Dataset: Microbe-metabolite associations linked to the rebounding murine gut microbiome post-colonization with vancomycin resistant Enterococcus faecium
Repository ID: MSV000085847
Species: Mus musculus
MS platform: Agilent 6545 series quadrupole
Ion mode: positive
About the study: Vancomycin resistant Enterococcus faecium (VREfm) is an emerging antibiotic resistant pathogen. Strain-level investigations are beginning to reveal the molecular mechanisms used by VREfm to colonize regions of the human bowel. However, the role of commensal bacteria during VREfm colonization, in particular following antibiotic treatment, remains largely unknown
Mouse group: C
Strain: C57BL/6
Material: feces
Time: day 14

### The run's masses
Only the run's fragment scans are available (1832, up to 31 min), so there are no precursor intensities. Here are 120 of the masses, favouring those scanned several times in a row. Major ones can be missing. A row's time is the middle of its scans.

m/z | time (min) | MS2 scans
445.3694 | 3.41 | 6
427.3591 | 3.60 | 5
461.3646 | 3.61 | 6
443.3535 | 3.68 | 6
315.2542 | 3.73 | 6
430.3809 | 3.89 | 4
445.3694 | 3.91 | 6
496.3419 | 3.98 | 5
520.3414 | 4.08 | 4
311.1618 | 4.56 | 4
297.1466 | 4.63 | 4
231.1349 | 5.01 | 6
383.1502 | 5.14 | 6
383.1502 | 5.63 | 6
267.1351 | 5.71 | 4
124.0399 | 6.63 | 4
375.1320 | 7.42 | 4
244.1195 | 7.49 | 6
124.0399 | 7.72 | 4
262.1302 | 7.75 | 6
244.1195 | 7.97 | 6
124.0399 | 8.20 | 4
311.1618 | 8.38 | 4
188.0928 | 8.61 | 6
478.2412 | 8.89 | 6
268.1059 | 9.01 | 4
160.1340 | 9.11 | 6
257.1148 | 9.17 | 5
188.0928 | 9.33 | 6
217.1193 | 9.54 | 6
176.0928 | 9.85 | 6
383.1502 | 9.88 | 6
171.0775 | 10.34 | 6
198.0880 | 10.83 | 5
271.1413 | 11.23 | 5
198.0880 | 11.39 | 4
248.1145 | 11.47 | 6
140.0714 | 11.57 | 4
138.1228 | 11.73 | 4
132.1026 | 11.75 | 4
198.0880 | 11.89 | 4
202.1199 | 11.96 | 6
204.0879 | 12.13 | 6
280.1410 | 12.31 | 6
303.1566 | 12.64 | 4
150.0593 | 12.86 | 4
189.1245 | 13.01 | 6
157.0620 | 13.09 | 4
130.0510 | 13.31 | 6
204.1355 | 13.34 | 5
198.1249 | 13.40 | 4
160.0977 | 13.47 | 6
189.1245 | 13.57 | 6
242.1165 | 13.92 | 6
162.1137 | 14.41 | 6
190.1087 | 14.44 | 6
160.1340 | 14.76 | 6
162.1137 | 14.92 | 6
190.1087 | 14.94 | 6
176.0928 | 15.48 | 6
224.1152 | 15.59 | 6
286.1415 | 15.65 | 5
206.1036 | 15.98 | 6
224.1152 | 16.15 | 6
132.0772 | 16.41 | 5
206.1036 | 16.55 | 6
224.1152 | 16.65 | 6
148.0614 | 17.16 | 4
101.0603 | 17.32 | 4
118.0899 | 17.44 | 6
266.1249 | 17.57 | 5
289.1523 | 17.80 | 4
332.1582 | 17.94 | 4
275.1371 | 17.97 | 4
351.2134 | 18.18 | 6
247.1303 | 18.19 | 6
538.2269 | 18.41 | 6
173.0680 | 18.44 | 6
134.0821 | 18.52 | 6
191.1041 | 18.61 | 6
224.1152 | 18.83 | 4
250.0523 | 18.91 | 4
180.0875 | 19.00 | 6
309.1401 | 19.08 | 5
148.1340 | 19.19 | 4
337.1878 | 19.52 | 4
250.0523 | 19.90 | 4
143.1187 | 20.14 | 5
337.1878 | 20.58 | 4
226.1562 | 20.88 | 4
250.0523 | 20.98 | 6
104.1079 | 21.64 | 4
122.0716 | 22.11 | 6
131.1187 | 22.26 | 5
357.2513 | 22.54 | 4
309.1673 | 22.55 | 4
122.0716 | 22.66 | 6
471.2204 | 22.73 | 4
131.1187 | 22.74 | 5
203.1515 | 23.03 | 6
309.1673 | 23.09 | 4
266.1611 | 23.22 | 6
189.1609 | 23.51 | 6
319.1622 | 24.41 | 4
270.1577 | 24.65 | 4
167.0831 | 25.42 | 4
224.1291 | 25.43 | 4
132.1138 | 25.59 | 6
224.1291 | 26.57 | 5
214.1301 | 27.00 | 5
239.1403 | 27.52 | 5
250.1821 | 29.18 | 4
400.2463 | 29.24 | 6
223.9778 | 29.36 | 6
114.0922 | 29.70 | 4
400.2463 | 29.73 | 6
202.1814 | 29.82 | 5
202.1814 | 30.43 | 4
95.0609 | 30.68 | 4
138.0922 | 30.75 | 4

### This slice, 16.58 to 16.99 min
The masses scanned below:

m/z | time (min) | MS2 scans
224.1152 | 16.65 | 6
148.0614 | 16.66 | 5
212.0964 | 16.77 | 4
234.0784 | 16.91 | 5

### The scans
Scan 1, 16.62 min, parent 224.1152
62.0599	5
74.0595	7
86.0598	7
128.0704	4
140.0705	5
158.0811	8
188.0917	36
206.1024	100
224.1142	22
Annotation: C8H18NO6+; most likely C8H17NO6 as [M+H]+. No structure assigned. Likely class: Organooxygen compounds.
Possible structures for C8H17NO6 [M+H]+ (probability):
- O=CC(NCCO)C(O)C(O)C(O)CO (in silico) (12%)
- 3-(2-hydroxyethylamino)-6-(hydroxymethyl)oxane-2,4,5-triol, OCCNC1C(O)OC(CO)C(O)C1O (7%)
- OCCNCC1OC(O)(CO)C(O)C1O (4%)
- other (77%)
Fragment ions:
- 62.0599 C2H8NO+ (C6H10O5 lost)
- 74.0595 C3H8NO+ (C5H10O5 lost)
- 86.0598 C4H8NO+ (C4H10O5 lost)
- 140.0705 C7H10NO2+
- 158.0811 C7H12NO3+
- 188.0917 C8H14NO4+ (2 H2O lost)
- 206.1024 C8H16NO5+ (H2O lost)
- 224.1142 C8H18NO6+ (precursor)

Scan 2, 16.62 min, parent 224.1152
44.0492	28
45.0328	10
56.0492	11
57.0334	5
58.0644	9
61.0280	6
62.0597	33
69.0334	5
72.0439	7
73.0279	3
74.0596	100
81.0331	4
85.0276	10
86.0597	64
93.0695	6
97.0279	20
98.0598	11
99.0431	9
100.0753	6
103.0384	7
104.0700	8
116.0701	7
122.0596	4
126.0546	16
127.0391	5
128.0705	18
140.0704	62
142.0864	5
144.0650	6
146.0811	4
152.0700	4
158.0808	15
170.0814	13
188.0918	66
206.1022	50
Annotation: C8H18NO6+; most likely C8H17NO6 as [M+H]+. No structure assigned. Likely class: Organooxygen compounds.
Fragment ions:
- 44.0492 C2H6N+ (C6H12O6 lost)
- 45.0328 C2H5O+ (C6H13NO5 lost)
- 56.0492 C3H6N+ (C5H12O6 lost)
- 57.0334 C3H5O+ (C5H13NO5 lost)
- 58.0644 C3H8N+ (C5H10O6 lost)
- 61.0280 C2H5O2+ (C6H13NO4 lost)
- 62.0597 C2H8NO+ (C6H10O5 lost)
- 69.0334 C4H5O+
- 72.0439 C3H6NO+ (C5H12O5 lost)
- 74.0596 C3H8NO+ (C5H10O5 lost)
- 85.0276 C4H5O2+
- 86.0597 C4H8NO+ (C4H10O5 lost)
- 93.0695 C7H9+
- 97.0279 C5H5O2+
- 98.0598 C5H8NO+
- 99.0431 C5H7O2+
- 100.0753 C5H10NO+ (C3H8O5 lost)
- 103.0384 C4H7O3+ (C4H11NO3 lost)
- 104.0700 C4H10NO2+ (C4H8O4 lost)
- 116.0701 C5H10NO2+ (C3H8O4 lost)
- 126.0546 C6H8NO2+
- 127.0391 C6H7O3+
- 128.0705 C6H10NO2+
- 140.0704 C7H10NO2+
- 142.0864 C7H12NO2+
- 144.0650 C6H10NO3+
- 158.0808 C7H12NO3+
- 170.0814 C8H12NO3+ (3 H2O lost)
- 188.0918 C8H14NO4+ (2 H2O lost)
- 206.1022 C8H16NO5+ (H2O lost)

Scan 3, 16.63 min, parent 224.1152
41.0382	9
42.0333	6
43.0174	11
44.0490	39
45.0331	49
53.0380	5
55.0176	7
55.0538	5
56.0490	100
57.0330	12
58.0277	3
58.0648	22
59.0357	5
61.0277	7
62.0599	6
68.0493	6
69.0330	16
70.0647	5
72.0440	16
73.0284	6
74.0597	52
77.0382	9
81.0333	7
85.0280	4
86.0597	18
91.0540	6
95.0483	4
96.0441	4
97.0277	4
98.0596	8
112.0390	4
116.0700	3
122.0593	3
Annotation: Small ions: 91.0540 C7H7+, 86.0597 C4H8NO+, 77.0382 C6H5+, 74.0597 C3H8NO+, 73.0284 C3H5O2+, 72.0440 C3H6NO+, 68.0493 C4H6N+, 62.0599 C2H8NO+, 58.0648 C3H8N+, 57.0330 C3H5O+, 56.0490 C3H6N+, 45.0331 C2H5O+, 44.0490 C2H6N+, 43.0174 C2H3O+, 42.0333 C2H4N+, 41.0382 C3H5+. Formula candidates: C9H22NOS2+, score 0.14. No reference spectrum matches.

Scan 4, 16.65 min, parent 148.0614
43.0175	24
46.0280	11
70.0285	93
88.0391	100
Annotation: C5H10NO4+; most likely C5H9NO4 as [M+H]+. No structure assigned.
Possible structures for C5H9NO4 [M+H]+ (probability):
- 3-Aminopentanedioic acid, NC(CC(=O)O)CC(=O)O (21%)
- other (79%)
Fragment ions:
- 43.0175 C2H3O+ (C3H7NO3 lost)
- 46.0280 CH4NO+ (C4H6O3 lost)
- 70.0285 C3H4NO+ (C2H6O3 lost)
- 88.0391 C3H6NO2+ (C2H4O2 lost)

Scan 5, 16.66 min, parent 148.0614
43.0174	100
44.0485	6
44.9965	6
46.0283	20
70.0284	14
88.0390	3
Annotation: The ion is C5H10NO4+.
Fragment ions:
- 43.0174 C2H3O+ (C3H7NO3 lost)
- 44.0485 C2H6N+ (C3H4O4 lost)
- 44.9965 CHO2+ (C4H9NO2 lost)
- 46.0283 CH4NO+ (C4H6O3 lost)
- 70.0284 C3H4NO+ (C2H6O3 lost)

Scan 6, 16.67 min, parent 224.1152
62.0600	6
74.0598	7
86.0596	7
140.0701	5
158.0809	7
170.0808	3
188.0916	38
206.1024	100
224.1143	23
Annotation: C8H18NO6+; most likely C8H17NO6 as [M+H]+. No structure assigned. Likely class: Organooxygen compounds.
Possible structures for C8H17NO6 [M+H]+ (probability):
- O=CC(NCCO)C(O)C(O)C(O)CO (in silico) (12%)
- 3-(2-hydroxyethylamino)-6-(hydroxymethyl)oxane-2,4,5-triol, OCCNC1C(O)OC(CO)C(O)C1O (7%)
- OCCNCC1OC(O)(CO)C(O)C1O (4%)
- other (77%)
Fragment ions:
- 62.0600 C2H8NO+ (C6H10O5 lost)
- 74.0598 C3H8NO+ (C5H10O5 lost)
- 86.0596 C4H8NO+ (C4H10O5 lost)
- 140.0701 C7H10NO2+
- 158.0809 C7H12NO3+
- 188.0916 C8H14NO4+ (2 H2O lost)
- 206.1024 C8H16NO5+ (H2O lost)
- 224.1143 C8H18NO6+ (precursor)

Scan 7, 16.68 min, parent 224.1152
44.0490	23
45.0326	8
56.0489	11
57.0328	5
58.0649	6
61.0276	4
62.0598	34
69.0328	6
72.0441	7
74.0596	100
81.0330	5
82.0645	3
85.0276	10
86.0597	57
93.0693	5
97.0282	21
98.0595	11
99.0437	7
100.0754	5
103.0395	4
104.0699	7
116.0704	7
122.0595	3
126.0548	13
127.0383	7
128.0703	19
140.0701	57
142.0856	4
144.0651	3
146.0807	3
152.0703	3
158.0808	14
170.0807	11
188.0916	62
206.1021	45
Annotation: C8H18NO6+; most likely C8H17NO6 as [M+H]+. No structure assigned.
Fragment ions:
- 44.0490 C2H6N+ (C6H12O6 lost)
- 45.0326 C2H5O+ (C6H13NO5 lost)
- 56.0489 C3H6N+ (C5H12O6 lost)
- 57.0328 C3H5O+ (C5H13NO5 lost)
- 58.0649 C3H8N+ (C5H10O6 lost)
- 62.0598 C2H8NO+ (C6H10O5 lost)
- 69.0328 C4H5O+
- 72.0441 C3H6NO+ (C5H12O5 lost)
- 74.0596 C3H8NO+ (C5H10O5 lost)
- 81.0330 C5H5O+
- 85.0276 C4H5O2+
- 86.0597 C4H8NO+ (C4H10O5 lost)
- 93.0693 C7H9+
- 97.0282 C5H5O2+
- 98.0595 C5H8NO+
- 99.0437 C5H7O2+
- 100.0754 C5H10NO+ (C3H8O5 lost)
- 104.0699 C4H10NO2+ (C4H8O4 lost)
- 116.0704 C5H10NO2+ (C3H8O4 lost)
- 126.0548 C6H8NO2+
- 127.0383 C6H7O3+
- 128.0703 C6H10NO2+
- 140.0701 C7H10NO2+
- 142.0856 C7H12NO2+
- 158.0808 C7H12NO3+
- 170.0807 C8H12NO3+ (3 H2O lost)
- 188.0916 C8H14NO4+ (2 H2O lost)
- 206.1021 C8H16NO5+ (H2O lost)

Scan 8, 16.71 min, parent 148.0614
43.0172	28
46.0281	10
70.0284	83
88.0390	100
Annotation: C5H10NO4+; most likely C5H9NO4 as [M+H]+. No structure assigned.
Possible structures for C5H9NO4 [M+H]+ (probability):
- 3-Aminopentanedioic acid, NC(CC(=O)O)CC(=O)O (21%)
- other (79%)
Fragment ions:
- 43.0172 C2H3O+ (C3H7NO3 lost)
- 46.0281 CH4NO+ (C4H6O3 lost)
- 70.0284 C3H4NO+ (C2H6O3 lost)
- 88.0390 C3H6NO2+ (C2H4O2 lost)

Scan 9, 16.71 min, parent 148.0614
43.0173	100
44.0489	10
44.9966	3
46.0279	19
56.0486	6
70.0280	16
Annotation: C5H10NO4+; most likely C5H9NO4 as [M+H]+. No structure assigned.
Possible structures for C5H9NO4 [M+H]+ (probability):
- 3-Aminopentanedioic acid, NC(CC(=O)O)CC(=O)O (21%)
- COC(=O)CC(N)C(=O)O (5%)
- other (74%)
Fragment ions:
- 43.0173 C2H3O+ (C3H7NO3 lost)
- 44.0489 C2H6N+ (C3H4O4 lost)
- 46.0279 CH4NO+ (C4H6O3 lost)
- 56.0486 C3H6N+ (C2H4O4 lost)
- 70.0280 C3H4NO+ (C2H6O3 lost)

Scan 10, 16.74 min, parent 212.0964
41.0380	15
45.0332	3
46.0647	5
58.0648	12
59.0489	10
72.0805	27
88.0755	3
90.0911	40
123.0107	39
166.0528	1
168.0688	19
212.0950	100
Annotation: The ion is C7H18NO4S+. Likely class: Organic sulfonic acids and derivatives.
Fragment ions:
- 41.0380 C3H5+
- 45.0332 C2H5O+ (C5H13NO3S lost)
- 46.0647 C2H8N+ (C5H10O4S lost)
- 58.0648 C3H8N+ (C4H10O4S lost)
- 59.0489 C3H7O+ (C4H11NO3S lost)
- 72.0805 C4H10N+ (C3H8O4S lost)
- 88.0755 C4H10NO+ (C3H8O3S lost)
- 90.0911 C4H12NO+ (C3H6O3S lost)
- 123.0107 C3H7O3S+ (C4H11NO lost)
- 168.0688 C5H14NO3S+ (C2H4O lost)
- 212.0950 C7H18NO4S+ (precursor)

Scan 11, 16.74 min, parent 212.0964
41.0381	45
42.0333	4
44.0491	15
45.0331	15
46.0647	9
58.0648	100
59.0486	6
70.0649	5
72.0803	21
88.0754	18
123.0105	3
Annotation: [M]+ of C7H18NO4S, probably C[N+](C)(CCO)CCCS(=O)(=O)[O-]. Likely class: Organic sulfonic acids and derivatives.
Possible structures for C7H17NO4S [M]+ (probability):
- C[N+](C)(CCO)CCCS(=O)(=O)[O-] (81%)
- other (19%)
Fragment ions:
- 41.0381 C3H5+
- 42.0333 C2H4N+
- 44.0491 C2H6N+ (C5H12O4S lost)
- 45.0331 C2H5O+ (C5H13NO3S lost)
- 46.0647 C2H8N+ (C5H10O4S lost)
- 58.0648 C3H8N+ dimethyliminium
- 59.0486 C3H7O+ (C4H11NO3S lost)
- 70.0649 C4H8N+
- 72.0803 C4H10N+ (C3H8O4S lost)
- 88.0754 C4H10NO+ (C3H8O3S lost)

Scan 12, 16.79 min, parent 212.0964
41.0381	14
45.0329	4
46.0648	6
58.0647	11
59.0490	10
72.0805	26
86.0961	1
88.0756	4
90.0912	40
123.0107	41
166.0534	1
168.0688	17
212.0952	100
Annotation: The ion is C7H18NO4S+. Likely class: Organic sulfonic acids and derivatives.
Fragment ions:
- 41.0381 C3H5+
- 45.0329 C2H5O+ (C5H13NO3S lost)
- 46.0648 C2H8N+ (C5H10O4S lost)
- 58.0647 C3H8N+ (C4H10O4S lost)
- 59.0490 C3H7O+ (C4H11NO3S lost)
- 72.0805 C4H10N+ (C3H8O4S lost)
- 88.0756 C4H10NO+ (C3H8O3S lost)
- 90.0912 C4H12NO+ (C3H6O3S lost)
- 123.0107 C3H7O3S+ (C4H11NO lost)
- 168.0688 C5H14NO3S+ (C2H4O lost)
- 212.0952 C7H18NO4S+ (precursor)

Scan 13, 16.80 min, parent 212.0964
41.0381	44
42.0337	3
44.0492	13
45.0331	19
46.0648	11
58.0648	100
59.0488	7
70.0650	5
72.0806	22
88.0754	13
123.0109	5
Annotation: [M]+ of C7H18NO4S, probably C[N+](C)(CCO)CCCS(=O)(=O)[O-].
Possible structures for C7H17NO4S [M]+ (probability):
- C[N+](C)(CCO)CCCS(=O)(=O)[O-] (81%)
- other (19%)
Fragment ions:
- 41.0381 C3H5+
- 44.0492 C2H6N+ (C5H12O4S lost)
- 45.0331 C2H5O+ (C5H13NO3S lost)
- 46.0648 C2H8N+ (C5H10O4S lost)
- 58.0648 C3H8N+ dimethyliminium
- 59.0488 C3H7O+ (C4H11NO3S lost)
- 70.0650 C4H8N+
- 72.0806 C4H10N+ (C3H8O4S lost)
- 88.0754 C4H10NO+ (C3H8O3S lost)
- 123.0109 C3H7O3S+ (C4H11NO lost)

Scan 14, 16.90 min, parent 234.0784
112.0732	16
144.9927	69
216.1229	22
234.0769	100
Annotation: C7H17NNaO4S+; most likely C7H17NO4S as [M+Na]+. No structure assigned. Likely class: Organic sulfonic acids and derivatives.
Possible structures for C7H17NO4S [M+Na]+ (probability):
- C[N+](C)(CCO)CCCS(=O)(=O)[O-] (50%)
- other (50%)
Fragment ions:
- 112.0732 C4H11NNaO+ (C3H6O3S lost)
- 144.9927 C3H6NaO3S+ (C4H11NO lost)
- 234.0769 C7H17NNaO4S+ (precursor)

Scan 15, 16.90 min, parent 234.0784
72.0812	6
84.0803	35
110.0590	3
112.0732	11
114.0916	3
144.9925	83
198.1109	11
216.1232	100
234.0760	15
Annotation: C7H17NNaO4S+; most likely C7H17NO4S as [M+Na]+. No structure assigned. Likely class: Organic sulfonic acids and derivatives. A better scan would help confirm this.
Possible structures for C7H17NO4S [M+Na]+ (probability):
- C[N+](C)(CCO)CCCS(=O)(=O)[O-] (48%)
- other (52%)
Fragment ions:
- 72.0812 C4H10N+ (C3H7NaO4S lost)
- 84.0803 C5H10N+
- 112.0732 C4H11NNaO+ (C3H6O3S lost)
- 144.9925 C3H6NaO3S+ (C4H11NO lost)
- 234.0760 C7H17NNaO4S+ (precursor)

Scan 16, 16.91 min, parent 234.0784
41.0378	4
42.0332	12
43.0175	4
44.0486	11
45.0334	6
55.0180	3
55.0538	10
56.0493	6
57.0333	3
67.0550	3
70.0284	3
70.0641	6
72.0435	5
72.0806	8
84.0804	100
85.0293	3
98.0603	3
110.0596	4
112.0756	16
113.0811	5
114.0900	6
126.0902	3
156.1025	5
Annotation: The ion is C7H17NNaO4S+. Another ion of the same compound would help confirm this.
Fragment ions:
- 41.0378 C3H5+
- 42.0332 C2H4N+
- 44.0486 C2H6N+ (C5H11NaO4S lost)
- 45.0334 C2H5O+ (C5H12NNaO3S lost)
- 55.0538 C4H7+
- 56.0493 C3H6N+
- 70.0641 C4H8N+
- 72.0435 C3H6NO+
- 72.0806 C4H10N+ (C3H7NaO4S lost)
- 84.0804 C5H10N+
- 112.0756 C6H10NO+

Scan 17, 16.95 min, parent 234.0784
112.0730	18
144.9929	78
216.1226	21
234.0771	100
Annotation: C7H17NNaO4S+; most likely C7H17NO4S as [M+Na]+. No structure assigned. Likely class: Organic sulfonic acids and derivatives.
Possible structures for C7H17NO4S [M+Na]+ (probability):
- C[N+](C)(CCO)CCCS(=O)(=O)[O-] (50%)
- other (50%)
Fragment ions:
- 112.0730 C4H11NNaO+ (C3H6O3S lost)
- 144.9929 C3H6NaO3S+ (C4H11NO lost)
- 234.0771 C7H17NNaO4S+ (precursor)

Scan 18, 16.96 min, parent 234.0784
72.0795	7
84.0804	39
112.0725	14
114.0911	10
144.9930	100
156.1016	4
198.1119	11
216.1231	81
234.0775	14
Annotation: C7H17NNaO4S+; most likely C7H17NO4S as [M+Na]+. No structure assigned. Likely class: Organic sulfonic acids and derivatives.
Possible structures for C7H17NO4S [M+Na]+ (probability):
- C[N+](C)(CCO)CCCS(=O)(=O)[O-] (50%)
- other (50%)
Fragment ions:
- 84.0804 C5H10N+
- 112.0725 C4H11NNaO+ (C3H6O3S lost)
- 114.0911 C6H12NO+
- 144.9930 C3H6NaO3S+ (C4H11NO lost)
- 234.0775 C7H17NNaO4S+ (precursor)

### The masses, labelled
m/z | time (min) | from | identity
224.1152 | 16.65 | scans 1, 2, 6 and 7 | probably C8H17NO6 [M+H]+
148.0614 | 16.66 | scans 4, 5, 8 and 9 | probably C5H9NO4 [M+H]+
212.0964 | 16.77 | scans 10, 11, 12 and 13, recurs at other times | likely C[N+](C)(CCO)CCCS(=O)(=O)[O-], C7H18NO4S [M]+, usually a lab contaminant (perhaps background, or a peak's tail)
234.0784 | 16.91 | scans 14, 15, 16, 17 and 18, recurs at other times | probably C7H17NO4S [M+Na]+ (perhaps background, or a peak's tail)